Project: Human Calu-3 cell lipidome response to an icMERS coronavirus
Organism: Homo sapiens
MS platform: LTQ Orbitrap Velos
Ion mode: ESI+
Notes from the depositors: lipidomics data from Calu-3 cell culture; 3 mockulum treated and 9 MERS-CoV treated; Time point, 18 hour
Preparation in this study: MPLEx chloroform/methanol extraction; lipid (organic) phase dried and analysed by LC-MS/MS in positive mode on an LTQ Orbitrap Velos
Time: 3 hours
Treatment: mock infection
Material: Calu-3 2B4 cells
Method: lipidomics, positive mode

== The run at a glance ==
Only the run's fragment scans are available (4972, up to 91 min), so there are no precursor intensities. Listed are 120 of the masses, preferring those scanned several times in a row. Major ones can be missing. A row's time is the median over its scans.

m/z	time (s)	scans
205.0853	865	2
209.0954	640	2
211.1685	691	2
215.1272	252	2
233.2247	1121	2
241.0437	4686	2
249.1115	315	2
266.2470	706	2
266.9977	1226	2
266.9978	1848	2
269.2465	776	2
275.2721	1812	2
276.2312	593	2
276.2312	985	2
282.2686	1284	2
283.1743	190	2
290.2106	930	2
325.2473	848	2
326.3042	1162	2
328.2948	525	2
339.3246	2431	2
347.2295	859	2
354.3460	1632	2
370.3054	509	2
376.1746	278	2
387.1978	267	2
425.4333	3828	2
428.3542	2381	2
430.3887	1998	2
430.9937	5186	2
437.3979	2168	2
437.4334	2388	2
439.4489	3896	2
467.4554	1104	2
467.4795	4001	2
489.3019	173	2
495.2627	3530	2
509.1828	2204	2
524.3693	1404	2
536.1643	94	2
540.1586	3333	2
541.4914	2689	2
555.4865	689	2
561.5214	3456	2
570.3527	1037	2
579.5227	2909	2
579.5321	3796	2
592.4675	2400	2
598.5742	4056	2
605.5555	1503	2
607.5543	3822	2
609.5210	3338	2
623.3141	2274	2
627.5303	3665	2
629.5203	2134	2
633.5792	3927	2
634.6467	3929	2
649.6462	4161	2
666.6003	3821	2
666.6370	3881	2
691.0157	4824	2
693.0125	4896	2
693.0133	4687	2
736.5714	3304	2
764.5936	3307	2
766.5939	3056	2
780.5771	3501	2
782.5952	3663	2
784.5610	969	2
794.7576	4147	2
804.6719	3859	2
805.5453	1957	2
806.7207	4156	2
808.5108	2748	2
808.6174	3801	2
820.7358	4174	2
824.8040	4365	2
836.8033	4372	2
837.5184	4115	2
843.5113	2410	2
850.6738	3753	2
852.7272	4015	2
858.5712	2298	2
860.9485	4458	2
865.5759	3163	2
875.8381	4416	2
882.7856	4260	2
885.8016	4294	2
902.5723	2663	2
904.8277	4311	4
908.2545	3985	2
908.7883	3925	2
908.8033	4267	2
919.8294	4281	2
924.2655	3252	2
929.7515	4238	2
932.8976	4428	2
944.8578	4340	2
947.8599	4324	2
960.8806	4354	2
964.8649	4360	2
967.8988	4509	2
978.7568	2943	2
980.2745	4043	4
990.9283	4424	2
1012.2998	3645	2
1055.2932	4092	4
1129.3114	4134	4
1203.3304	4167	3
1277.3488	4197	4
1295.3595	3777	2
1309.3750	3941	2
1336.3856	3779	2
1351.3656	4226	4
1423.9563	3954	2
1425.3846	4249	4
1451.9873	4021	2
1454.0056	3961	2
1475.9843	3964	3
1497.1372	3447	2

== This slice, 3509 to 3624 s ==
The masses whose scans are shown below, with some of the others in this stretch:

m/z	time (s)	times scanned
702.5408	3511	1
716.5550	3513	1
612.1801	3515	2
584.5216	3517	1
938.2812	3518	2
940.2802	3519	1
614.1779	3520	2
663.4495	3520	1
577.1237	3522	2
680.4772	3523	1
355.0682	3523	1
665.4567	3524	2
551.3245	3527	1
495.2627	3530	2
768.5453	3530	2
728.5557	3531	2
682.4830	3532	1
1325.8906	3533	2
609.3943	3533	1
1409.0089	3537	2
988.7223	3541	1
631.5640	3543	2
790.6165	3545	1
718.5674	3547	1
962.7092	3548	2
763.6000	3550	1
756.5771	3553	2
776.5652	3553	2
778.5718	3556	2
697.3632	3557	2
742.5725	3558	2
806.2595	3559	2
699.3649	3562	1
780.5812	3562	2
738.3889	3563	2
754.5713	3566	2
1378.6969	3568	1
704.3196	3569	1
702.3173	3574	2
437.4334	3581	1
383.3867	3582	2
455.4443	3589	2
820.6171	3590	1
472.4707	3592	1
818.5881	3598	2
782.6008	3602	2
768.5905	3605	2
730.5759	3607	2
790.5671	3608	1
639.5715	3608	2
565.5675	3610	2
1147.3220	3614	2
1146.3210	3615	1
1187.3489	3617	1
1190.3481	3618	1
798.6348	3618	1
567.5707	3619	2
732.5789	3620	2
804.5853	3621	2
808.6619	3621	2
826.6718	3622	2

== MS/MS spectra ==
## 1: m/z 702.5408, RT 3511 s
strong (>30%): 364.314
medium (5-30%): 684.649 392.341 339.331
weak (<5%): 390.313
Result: Ion formula C39H77NO7P+; adduct and structure open. A better scan would help confirm this.

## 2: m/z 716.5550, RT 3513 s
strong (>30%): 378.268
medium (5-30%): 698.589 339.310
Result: Ion formula C40H79NO7P+; adduct and structure open. A better scan would help confirm this.

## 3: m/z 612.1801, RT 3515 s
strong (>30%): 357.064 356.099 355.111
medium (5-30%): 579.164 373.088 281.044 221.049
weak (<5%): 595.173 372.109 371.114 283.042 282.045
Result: Likely siloxane background ion. A better scan would help confirm this.

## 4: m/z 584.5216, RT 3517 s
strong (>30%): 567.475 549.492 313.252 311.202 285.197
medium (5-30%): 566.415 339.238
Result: Tentative composition C35H70NO5+.

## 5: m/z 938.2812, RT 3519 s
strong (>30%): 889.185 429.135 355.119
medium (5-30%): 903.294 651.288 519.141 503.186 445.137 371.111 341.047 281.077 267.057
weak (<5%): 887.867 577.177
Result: Likely siloxane background ion. A better scan would help confirm this.

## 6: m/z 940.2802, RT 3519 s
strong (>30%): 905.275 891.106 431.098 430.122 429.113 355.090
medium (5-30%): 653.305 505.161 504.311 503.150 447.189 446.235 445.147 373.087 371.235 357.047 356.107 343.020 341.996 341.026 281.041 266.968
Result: Likely siloxane background ion. A better scan would help confirm this.

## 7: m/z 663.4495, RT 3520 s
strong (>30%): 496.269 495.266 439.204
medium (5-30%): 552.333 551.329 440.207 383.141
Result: [M+H]+ of C42H63O4P, probably Tris(2,4-di-tert-butylphenyl)phosphate, CC(C)(C)c1ccc(OP(=O)(Oc2ccc(C(C)(C)C)cc2C(C)(C)C)Oc2ccc(C(C)(C)C)cc2C(C)(C)C)c(C(C)(C)C)c1.
Chance of each structure for C42H63O4P [M+H]+: Tris(2,4-di-tert-butylphenyl)phosphate, CC(C)(C)c1ccc(OP(=O)(Oc2ccc(C(C)(C)C)cc2C(C)(C)C)Oc2ccc(C(C)(C)C)cc2C(C)(C)C)c(C(C)(C)C)c1 (0.84); something else (0.16)
Fragment ions: 383.141: C22H24O4P+; 439.204: C26H32O4P+; 495.266: C30H40O4P+; 551.329: C34H48O4P+

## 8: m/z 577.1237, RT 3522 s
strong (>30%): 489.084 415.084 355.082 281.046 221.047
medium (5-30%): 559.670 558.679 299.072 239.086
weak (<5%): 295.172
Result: Likely siloxane background ion. A better scan would help confirm this.

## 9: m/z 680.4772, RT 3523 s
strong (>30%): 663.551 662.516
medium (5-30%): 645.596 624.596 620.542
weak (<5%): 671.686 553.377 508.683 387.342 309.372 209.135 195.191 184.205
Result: Tentative composition C42H67NO4P+. This ion alone may not settle the call. Much of the strong signal is not assigned to this ion.

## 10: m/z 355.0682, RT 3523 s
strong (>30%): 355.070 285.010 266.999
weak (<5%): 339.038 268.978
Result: Likely siloxane background ion.

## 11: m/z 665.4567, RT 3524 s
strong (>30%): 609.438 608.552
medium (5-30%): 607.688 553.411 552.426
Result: Tentative composition C42H64O4P+. The selected precursor is its M+2 isotope peak.

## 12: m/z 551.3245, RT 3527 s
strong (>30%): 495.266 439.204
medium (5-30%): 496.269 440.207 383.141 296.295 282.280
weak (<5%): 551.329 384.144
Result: Ion C34H48O4P+, likely [M+H]+ of C34H47O4P; structure open.
Chance of each structure for C34H47O4P [M+H]+: bis(2,4-ditert-butylphenyl) phenyl phosphate, CC(C)(C)c1ccc(OP(=O)(Oc2ccccc2)Oc2ccc(C(C)(C)C)cc2C(C)(C)C)c(C(C)(C)C)c1 (0.28); CC(C)(C)c1ccc(OP(=O)(Oc2ccc(C(C)(C)C)cc2)Oc2ccc(C(C)(C)C)cc2C(C)(C)C)cc1 (in silico) (0.03); something else (0.69)
Fragment ions: 383.141: C22H24O4P+; 439.204: C26H32O4P+; 495.266: C30H40O4P+ loss of C4H8; 551.329: C34H48O4P+ precursor

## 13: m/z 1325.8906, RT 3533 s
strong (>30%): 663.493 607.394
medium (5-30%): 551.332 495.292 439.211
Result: Ion formula C84H127O8P2+; adduct and structure open. This ion alone may not settle the call. Much of the strong signal is not assigned to this ion.

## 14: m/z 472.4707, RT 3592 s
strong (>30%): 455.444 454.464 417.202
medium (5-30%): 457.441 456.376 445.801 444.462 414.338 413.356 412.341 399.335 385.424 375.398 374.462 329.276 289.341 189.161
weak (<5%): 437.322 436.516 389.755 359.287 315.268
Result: Ion formula C29H62NO3+; adduct and structure open.
Fragment ions: 375.398: C27H51+; 454.464: C29H60NO2+ loss of H2O; 455.444: C29H59O3+ loss of NH3

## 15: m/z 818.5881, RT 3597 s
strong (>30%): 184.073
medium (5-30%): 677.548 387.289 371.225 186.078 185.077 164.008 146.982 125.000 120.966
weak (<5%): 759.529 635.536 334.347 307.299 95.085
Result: A weak lead: PC 36:2;O2, C44H84NO10P, [M+H]+. The call may need more than this one scan.
Fragment ions: 125.000: C2H6O4P+; 184.073: C5H15NO4P+; 387.289: C25H39O3+; 635.536: C36H76O6P+; 677.548: C38H78O7P+

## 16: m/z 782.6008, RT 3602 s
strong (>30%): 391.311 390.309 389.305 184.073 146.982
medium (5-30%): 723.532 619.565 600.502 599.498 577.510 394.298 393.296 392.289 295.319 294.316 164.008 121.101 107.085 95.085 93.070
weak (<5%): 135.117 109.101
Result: Tentative composition C45H85NO7P+. A better scan would help confirm this.

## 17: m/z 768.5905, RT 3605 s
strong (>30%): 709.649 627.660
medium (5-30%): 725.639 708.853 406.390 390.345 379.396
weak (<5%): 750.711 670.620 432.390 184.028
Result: Tentative composition C44H83NO7P+. A better scan would help confirm this. Much of the strong signal is not assigned to this ion.

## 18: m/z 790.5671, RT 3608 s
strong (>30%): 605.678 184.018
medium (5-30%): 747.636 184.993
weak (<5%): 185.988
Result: Tentative composition C44H82NNaO7P+. This ion alone may not settle the call.

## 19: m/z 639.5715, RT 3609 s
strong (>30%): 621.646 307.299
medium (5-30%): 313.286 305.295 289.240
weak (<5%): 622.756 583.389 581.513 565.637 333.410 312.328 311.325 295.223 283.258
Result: Tentative composition C43H75O3+.
Fragment ions: 307.299: C21H39O+

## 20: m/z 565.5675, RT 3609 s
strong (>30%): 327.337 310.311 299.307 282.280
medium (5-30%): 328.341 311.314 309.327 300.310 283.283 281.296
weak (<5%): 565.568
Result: [M+H]+ of C36H72N2O2; probably N-[2-(hexadecanoylamino)ethyl]octadecanamide, CCCCCCCCCCCCCCCCCC(=O)NCCNC(=O)CCCCCCCCCCCCCCC or a near isomer.
Fragment ions: 281.296: C18H37N2+; 282.280: C18H36NO+; 299.307: C18H39N2O+; 309.327: C20H41N2+; 310.311: C20H40NO+; 327.337: C20H43N2O+; 565.568: C36H73N2O2+ precursor

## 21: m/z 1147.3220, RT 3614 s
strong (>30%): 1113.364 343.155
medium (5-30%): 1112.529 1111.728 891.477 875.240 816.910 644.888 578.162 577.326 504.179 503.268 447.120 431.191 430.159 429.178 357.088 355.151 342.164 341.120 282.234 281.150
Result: Tentative composition C54H60NaO26+.

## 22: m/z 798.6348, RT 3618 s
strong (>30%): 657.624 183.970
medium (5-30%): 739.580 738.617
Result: Tentative composition C46H89NO7P+. A better scan would help confirm this. Much of the strong signal is not assigned to this ion.

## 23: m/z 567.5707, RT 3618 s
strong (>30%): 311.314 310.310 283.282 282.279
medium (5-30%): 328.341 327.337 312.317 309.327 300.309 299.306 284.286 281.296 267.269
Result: Ion formula C36H73N2O2+; adduct and structure open. The selected precursor is its M+2 isotope peak.

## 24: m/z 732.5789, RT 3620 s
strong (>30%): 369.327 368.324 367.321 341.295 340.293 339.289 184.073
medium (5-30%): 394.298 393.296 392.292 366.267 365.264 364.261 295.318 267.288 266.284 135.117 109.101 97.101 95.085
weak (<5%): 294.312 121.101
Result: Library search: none. No confident formula. Fragments with one fitting formula: 135.117 C10H15+, 109.101 C8H13+, 97.101 C7H13+, 95.085 C7H11+.

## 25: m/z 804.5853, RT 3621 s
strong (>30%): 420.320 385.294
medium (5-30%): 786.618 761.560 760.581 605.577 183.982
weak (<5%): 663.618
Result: Ion formula C47H83NO7P+; adduct and structure open. A better scan would help confirm this.

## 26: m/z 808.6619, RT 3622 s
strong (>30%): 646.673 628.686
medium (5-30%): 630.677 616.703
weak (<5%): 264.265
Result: Ion formula C48H90NO8+; adduct and structure open. Likely class: Sphingolipids. A better scan would help confirm this.

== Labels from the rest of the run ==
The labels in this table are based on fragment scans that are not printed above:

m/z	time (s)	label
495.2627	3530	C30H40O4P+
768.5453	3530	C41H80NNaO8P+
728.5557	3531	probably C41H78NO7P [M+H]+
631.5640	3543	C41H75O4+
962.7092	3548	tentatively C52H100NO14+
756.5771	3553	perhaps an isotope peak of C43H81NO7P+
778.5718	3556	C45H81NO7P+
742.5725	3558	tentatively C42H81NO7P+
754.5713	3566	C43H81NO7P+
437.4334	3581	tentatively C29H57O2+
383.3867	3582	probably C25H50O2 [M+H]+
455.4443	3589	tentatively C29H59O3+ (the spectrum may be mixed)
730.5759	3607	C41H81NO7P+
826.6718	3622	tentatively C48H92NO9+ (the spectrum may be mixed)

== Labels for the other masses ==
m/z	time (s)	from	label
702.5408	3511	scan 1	probably C39H77NO7P+
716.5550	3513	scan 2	probably C40H79NO7P+
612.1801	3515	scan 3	probably a siloxane background ion
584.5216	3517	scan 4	tentatively C35H70NO5+
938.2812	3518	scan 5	probably a siloxane background ion
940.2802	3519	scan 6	probably a siloxane background ion
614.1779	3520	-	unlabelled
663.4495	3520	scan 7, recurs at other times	likely Tris(2,4-di-tert-butylphenyl)phosphate, C42H63O4P [M+H]+, usually a lab contaminant (perhaps background, or a peak's tail)
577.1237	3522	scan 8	probably a siloxane background ion
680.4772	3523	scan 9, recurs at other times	tentatively C42H67NO4P+ (the spectrum may be mixed) (perhaps background, or a peak's tail)
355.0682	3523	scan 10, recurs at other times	probably a siloxane background ion (perhaps background, or a peak's tail)
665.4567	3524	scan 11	perhaps an isotope peak of C42H64O4P+
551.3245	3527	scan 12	probably C34H47O4P [M+H]+
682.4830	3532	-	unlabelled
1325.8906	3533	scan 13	probably C84H127O8P2+ (the spectrum may be mixed)
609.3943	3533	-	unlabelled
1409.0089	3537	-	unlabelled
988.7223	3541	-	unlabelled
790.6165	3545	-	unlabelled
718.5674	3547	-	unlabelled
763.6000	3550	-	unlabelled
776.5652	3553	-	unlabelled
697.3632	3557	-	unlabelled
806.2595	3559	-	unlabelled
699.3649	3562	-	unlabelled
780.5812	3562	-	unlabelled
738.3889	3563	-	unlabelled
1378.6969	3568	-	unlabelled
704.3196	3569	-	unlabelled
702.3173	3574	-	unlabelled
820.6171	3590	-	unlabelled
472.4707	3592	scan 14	C29H62NO3+
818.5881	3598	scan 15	tentatively PC 36:2;O2, C44H84NO10P [M+H]+
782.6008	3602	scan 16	tentatively C45H85NO7P+
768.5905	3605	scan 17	tentatively C44H83NO7P+ (the spectrum may be mixed)
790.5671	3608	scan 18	tentatively C44H82NNaO7P+
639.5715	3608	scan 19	tentatively C43H75O3+
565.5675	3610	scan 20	likely N-[2-(hexadecanoylamino)ethyl]octadecanamide or an isomer, C36H72N2O2 [M+H]+, usually a lab contaminant
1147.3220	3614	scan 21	tentatively C54H60NaO26+
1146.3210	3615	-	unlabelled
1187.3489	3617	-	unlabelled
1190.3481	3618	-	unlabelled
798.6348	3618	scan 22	tentatively C46H89NO7P+ (the spectrum may be mixed)
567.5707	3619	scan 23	perhaps an isotope peak of C36H73N2O2+
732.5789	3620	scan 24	unlabelled
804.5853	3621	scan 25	probably C47H83NO7P+
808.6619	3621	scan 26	probably C48H90NO8+